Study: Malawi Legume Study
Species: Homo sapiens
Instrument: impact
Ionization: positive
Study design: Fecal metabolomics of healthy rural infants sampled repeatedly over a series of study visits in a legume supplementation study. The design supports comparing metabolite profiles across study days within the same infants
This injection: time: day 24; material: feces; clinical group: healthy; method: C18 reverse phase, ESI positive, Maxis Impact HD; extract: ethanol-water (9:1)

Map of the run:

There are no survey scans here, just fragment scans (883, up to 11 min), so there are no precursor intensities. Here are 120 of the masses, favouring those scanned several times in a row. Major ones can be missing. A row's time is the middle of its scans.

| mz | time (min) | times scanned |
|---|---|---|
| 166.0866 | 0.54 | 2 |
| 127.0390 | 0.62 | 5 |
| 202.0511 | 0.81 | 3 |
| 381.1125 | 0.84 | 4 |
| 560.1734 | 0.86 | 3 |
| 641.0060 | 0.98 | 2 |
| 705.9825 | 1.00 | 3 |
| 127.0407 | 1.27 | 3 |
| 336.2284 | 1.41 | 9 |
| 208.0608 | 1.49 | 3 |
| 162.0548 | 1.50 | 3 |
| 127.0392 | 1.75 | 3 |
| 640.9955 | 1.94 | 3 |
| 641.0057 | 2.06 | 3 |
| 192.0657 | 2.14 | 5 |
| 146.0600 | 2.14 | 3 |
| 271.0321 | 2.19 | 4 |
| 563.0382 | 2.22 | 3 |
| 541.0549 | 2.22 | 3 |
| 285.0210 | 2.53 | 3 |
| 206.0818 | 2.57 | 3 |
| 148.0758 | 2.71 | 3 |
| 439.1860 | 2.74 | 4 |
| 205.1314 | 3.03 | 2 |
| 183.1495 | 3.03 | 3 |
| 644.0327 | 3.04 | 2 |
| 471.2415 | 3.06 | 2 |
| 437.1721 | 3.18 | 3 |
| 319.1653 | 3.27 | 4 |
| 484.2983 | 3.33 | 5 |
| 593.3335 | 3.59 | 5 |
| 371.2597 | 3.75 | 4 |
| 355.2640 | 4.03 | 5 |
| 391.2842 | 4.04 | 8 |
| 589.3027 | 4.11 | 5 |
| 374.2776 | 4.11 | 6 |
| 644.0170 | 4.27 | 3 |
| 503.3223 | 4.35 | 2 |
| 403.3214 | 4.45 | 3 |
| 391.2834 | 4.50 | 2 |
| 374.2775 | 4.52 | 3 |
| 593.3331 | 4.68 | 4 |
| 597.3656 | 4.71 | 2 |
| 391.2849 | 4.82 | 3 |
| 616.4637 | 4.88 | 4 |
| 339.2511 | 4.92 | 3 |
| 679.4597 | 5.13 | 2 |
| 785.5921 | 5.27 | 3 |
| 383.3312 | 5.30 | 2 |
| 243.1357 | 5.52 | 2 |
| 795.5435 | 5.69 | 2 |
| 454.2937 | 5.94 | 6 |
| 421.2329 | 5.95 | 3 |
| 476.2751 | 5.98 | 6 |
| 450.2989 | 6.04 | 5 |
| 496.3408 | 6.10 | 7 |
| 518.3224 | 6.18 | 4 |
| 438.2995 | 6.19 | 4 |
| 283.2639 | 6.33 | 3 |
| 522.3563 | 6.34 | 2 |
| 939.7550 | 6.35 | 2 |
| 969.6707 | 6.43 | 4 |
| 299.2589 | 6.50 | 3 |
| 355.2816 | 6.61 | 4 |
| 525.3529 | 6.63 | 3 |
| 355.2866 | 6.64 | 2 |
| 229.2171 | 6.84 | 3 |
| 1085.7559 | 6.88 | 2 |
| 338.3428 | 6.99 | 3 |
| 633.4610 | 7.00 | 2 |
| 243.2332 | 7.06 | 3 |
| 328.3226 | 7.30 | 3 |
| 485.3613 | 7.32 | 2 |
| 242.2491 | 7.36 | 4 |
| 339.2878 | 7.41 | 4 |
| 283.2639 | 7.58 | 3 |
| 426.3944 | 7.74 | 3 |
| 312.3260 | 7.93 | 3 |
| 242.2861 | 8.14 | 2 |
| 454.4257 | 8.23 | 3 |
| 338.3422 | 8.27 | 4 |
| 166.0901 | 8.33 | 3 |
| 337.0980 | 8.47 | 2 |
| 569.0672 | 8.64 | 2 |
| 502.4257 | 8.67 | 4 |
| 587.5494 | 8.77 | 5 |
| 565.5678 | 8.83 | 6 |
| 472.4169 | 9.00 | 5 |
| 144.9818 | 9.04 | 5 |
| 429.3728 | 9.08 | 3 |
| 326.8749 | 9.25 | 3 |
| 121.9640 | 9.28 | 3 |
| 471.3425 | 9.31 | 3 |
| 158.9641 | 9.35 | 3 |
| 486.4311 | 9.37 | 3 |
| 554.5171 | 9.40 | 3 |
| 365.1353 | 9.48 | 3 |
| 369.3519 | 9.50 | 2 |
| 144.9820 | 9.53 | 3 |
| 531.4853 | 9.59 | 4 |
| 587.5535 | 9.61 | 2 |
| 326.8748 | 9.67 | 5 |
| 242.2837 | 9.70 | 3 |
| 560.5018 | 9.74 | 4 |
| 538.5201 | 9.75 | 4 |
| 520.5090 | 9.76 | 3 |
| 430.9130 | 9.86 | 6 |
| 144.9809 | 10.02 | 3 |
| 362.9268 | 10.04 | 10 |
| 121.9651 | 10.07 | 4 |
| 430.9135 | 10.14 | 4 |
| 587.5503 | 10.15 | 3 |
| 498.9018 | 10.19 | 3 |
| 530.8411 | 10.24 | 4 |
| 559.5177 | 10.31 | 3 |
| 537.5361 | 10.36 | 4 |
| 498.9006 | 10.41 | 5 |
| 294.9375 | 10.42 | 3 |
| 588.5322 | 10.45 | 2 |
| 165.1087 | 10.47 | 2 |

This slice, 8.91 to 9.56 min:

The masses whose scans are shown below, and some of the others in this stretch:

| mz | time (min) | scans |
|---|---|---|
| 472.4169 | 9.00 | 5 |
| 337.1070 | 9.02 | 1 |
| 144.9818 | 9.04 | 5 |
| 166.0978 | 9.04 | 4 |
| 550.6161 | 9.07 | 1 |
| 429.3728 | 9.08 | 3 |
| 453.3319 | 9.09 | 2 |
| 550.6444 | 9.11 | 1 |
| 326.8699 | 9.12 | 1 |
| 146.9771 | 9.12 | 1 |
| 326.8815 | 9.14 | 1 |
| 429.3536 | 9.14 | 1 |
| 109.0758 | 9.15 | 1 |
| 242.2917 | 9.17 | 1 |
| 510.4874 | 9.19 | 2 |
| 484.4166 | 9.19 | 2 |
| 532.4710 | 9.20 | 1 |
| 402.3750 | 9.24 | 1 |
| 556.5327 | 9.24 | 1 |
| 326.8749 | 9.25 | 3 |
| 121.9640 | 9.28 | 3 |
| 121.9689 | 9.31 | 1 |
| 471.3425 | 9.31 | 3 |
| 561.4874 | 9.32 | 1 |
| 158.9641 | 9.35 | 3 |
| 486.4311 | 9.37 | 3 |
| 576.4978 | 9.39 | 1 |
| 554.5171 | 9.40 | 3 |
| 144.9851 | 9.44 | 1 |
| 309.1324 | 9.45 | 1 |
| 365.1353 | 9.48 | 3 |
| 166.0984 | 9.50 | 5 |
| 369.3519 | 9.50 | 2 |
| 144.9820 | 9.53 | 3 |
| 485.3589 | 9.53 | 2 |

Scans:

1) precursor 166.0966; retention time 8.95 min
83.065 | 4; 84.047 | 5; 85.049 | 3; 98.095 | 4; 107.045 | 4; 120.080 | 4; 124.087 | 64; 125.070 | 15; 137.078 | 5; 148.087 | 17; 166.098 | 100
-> C8H12N3O+; most likely C8H11N3O as [M+H]+. No structure assigned.
Ranked candidates for C8H11N3O [M+H]+: N-(2,4-diaminophenyl)acetamide, CC(=O)Nc1ccc(N)cc1N: 0.06 | CC(=O)Nc1cc(C)cc(N)n1 (in silico): 0.04 | CC(=O)Nc1ccc(C)c(N)n1 (in silico): 0.03 | CC(=O)Nc1nc(N)ccc1C (in silico): 0.03 | other: 0.84
Peak formulas, by exact mass: 124.087 C6H10N3+ (C2H2O lost) | 125.070 C6H9N2O+ (C2H3N lost) | 148.087 C8H10N3+ (H2O lost) | 166.098 precursor

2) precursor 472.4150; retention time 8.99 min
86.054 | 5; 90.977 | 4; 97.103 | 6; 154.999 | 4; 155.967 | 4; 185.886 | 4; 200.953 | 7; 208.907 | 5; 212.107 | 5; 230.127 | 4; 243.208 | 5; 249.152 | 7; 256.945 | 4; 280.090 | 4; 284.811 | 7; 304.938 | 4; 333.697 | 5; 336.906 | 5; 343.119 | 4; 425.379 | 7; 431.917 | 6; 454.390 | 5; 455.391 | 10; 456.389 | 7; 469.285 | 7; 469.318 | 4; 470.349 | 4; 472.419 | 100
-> Tentative composition C31H54NO2+.

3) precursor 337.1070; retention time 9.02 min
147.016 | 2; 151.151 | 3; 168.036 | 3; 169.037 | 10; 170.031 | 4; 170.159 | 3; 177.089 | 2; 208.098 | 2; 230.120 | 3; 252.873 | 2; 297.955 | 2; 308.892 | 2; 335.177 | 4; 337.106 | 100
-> Tentative composition C18H18NaO5+. This scan alone may not settle the call.

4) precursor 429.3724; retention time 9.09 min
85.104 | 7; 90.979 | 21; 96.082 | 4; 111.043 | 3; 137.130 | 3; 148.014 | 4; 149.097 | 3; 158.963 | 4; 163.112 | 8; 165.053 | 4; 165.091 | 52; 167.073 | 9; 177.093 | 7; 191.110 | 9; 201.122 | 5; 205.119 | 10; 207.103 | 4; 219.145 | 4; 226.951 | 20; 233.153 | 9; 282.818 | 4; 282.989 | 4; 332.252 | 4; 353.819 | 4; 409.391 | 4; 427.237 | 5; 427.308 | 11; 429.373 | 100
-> Tentative composition C29H49O2+.

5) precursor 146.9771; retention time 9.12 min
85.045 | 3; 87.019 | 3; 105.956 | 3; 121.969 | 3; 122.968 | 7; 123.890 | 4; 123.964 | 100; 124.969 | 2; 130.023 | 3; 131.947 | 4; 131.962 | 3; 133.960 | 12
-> Reads as inorganic or metal-containing ion.

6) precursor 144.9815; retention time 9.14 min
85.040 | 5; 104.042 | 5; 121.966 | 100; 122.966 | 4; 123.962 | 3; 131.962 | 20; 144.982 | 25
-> Reads as inorganic or metal-containing ion.

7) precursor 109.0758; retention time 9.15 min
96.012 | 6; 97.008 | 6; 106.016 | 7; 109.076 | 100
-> C6H9N2+; most likely C6H8N2 as [M+H]+. No structure assigned.

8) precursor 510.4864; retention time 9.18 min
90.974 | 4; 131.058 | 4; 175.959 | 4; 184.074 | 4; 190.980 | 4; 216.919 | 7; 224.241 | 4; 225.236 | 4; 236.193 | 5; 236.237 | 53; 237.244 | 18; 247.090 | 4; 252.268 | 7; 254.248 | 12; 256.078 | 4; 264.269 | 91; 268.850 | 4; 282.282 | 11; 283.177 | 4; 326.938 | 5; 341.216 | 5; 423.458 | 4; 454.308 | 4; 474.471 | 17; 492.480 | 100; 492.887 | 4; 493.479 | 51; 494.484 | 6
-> Level 3: Cer 32:1;O2 | C32H63NO3 | [M+H]+.
Peak formulas, by exact mass: 236.237 C16H30N+ | 252.268 C17H34N+ | 254.248 C16H32NO+ | 264.269 C18H34N+ | 423.458 C29H59O+ (C3H5NO2 lost) | 474.471 C32H60NO+ (2 H2O lost) | 492.480 C32H62NO2+ (H2O lost)

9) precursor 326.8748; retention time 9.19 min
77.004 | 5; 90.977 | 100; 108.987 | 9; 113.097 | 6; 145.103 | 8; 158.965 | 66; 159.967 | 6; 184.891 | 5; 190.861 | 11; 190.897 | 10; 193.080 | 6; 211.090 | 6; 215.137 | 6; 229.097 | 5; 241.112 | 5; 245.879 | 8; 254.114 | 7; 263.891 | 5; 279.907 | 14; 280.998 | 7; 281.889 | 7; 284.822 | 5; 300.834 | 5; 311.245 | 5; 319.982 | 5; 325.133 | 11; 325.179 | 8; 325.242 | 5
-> Likely salt cluster ion: C2H6O6Cl2Na4K+. This scan alone may not settle the call.

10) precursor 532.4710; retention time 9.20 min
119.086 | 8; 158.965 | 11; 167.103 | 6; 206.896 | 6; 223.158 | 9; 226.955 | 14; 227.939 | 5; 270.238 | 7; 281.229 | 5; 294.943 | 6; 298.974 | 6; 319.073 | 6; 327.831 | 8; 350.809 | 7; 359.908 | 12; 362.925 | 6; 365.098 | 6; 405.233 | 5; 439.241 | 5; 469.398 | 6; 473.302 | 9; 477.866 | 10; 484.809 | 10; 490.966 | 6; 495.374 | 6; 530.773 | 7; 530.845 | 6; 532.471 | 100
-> Appears at about the same time as scan 8, and the two masses fit one molecule, C32H63NO3, as [M+H]+ there and [M+Na]+ here. The ion is then C32H63NNaO3+.

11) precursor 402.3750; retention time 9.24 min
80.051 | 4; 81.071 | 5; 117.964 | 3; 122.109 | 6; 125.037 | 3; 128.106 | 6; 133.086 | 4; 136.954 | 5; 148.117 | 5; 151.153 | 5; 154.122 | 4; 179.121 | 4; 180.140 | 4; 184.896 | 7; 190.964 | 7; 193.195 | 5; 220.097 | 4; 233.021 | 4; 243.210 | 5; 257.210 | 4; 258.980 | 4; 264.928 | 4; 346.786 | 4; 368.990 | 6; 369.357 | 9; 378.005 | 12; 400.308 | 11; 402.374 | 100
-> Tentative composition C27H48NO+. This scan alone may not settle the call.

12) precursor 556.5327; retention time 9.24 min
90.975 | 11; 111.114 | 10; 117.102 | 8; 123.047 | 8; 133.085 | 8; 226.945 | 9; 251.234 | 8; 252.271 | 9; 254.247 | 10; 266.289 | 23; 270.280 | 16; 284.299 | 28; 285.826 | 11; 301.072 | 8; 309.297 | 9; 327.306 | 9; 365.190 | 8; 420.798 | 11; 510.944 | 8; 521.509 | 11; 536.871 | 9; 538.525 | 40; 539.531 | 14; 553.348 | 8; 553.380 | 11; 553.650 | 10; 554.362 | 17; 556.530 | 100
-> Tentative composition C34H70NO4+.

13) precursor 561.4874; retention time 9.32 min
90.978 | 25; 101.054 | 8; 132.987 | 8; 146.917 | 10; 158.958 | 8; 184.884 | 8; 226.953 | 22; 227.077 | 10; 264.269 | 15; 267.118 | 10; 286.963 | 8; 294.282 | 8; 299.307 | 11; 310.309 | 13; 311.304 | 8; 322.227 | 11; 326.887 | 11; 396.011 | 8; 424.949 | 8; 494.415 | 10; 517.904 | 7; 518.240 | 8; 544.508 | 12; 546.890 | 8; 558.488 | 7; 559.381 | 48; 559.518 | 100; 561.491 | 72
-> Composition C34H66NaO4+; not identified further. Another ion of the same compound would help confirm this. Some main peaks are unassigned, so the spectrum may be mixed.

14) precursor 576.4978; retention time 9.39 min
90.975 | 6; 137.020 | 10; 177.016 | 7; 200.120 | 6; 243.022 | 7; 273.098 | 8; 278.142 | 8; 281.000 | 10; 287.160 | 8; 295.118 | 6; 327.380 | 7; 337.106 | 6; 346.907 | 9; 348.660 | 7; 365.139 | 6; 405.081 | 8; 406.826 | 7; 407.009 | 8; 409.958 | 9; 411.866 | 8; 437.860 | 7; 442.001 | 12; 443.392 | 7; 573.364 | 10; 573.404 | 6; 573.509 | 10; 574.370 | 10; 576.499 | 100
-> Composition C34H67NNaO4+; not identified further. Another ion of the same compound would help confirm this.

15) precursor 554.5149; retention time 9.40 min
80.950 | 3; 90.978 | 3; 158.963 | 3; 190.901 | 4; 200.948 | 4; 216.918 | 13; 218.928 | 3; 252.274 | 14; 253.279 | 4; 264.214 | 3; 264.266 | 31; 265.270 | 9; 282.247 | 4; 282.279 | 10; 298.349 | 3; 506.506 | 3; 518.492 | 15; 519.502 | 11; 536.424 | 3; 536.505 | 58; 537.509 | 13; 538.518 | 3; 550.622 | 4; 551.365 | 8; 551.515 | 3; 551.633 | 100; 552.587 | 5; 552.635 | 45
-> Composition C34H68NO4+; not identified further. Some main peaks are unassigned, so the spectrum may be mixed.

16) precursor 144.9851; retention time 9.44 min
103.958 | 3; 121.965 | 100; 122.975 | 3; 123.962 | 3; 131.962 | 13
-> Tentative composition C5H2N2NaS+. Some main peaks are unassigned, so the spectrum may be mixed.

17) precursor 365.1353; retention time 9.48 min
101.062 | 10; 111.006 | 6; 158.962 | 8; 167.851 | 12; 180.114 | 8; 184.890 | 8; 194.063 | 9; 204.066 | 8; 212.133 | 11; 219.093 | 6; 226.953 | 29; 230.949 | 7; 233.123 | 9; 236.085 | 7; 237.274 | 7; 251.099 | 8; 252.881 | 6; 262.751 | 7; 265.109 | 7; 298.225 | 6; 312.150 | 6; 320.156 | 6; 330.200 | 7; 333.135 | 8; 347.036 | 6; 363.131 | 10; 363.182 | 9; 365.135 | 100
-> Tentative composition C20H22NaO5+. This scan alone may not settle the call.

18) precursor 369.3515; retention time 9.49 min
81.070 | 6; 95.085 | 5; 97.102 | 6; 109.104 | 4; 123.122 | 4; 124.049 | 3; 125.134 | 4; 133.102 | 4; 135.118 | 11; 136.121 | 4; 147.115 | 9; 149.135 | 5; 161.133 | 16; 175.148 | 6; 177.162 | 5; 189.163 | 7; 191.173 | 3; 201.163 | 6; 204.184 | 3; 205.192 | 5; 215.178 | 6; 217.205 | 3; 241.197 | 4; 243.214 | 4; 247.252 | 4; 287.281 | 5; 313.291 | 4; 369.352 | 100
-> Composition C27H45+; not identified further.

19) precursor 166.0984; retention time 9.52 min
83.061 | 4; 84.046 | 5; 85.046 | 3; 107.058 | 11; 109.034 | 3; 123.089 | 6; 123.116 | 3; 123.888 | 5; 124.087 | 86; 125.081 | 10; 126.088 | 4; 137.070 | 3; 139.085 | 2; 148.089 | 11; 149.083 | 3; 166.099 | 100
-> C8H12N3O+; most likely C8H11N3O as [M+H]+. No structure assigned. This scan alone may not settle the call.
Ranked candidates for C8H11N3O [M+H]+: N-(2,5-dimethylpyrimidin-4-yl)acetamide, CC(=O)Nc1nc(C)ncc1C (in silico): 0.07 | CC(=O)Nc1cnc(C)nc1C (in silico): 0.03 | CC(=O)Nc1nc(C)cnc1C (in silico): 0.03 | other: 0.87
Peak formulas, by exact mass: 83.061 C4H7N2+ (C4H5NO lost) | 84.046 C4H6NO+ (C4H6N2 lost) | 124.087 C6H10N3+ (C2H2O lost) | 166.099 precursor

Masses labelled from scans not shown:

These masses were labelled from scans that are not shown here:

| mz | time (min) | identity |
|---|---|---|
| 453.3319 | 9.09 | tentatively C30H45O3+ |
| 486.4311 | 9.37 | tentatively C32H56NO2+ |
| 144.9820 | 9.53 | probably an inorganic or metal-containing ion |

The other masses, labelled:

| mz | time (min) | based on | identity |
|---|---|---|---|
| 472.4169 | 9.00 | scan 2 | tentatively C31H54NO2+ |
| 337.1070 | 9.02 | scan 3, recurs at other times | tentatively C18H18NaO5+ (perhaps background, or a peak's tail) |
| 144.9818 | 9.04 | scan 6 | probably an inorganic or metal-containing ion |
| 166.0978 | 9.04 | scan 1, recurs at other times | probably C8H11N3O [M+H]+ (perhaps background, or a peak's tail) |
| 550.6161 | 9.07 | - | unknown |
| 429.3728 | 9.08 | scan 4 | tentatively C29H49O2+ |
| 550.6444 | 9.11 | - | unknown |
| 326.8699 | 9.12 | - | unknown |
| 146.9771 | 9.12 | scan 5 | probably an inorganic or metal-containing ion |
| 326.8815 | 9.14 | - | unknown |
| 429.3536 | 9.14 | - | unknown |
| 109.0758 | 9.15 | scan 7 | probably C6H8N2 [M+H]+ |
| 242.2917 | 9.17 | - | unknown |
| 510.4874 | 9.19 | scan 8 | Cer 32:1;O2, C32H63NO3 [M+H]+ |
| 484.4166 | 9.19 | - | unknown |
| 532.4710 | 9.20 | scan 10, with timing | probably [M+Na]+ of the molecule that gives 510.4874 (Cer 32:1;O2) |
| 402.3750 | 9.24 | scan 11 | tentatively C27H48NO+ |
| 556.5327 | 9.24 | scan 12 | tentatively C34H70NO4+ |
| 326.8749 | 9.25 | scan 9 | probably a salt cluster ion |
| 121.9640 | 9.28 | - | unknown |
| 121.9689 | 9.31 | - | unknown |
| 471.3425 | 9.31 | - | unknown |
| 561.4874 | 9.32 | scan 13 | probably C34H66NaO4+ (the spectrum may be mixed) |
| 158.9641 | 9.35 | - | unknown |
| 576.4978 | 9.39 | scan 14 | probably C34H67NNaO4+ |
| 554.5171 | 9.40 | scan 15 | probably C34H68NO4+ (the spectrum may be mixed) |
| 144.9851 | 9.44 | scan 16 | tentatively C5H2N2NaS+ (the spectrum may be mixed) |
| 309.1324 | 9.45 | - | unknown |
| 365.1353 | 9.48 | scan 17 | tentatively C20H22NaO5+ |
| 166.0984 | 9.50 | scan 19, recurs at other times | probably C8H11N3O [M+H]+ (perhaps background, or a peak's tail) |
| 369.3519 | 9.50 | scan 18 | probably C27H45+ |
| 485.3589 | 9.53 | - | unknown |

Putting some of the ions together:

- At 9.19 min, 2 masses probably come from one molecule, Cer 32:1;O2 (C32H63NO3): 510.4874 [M+H]+ and 532.4710 [M+Na]+.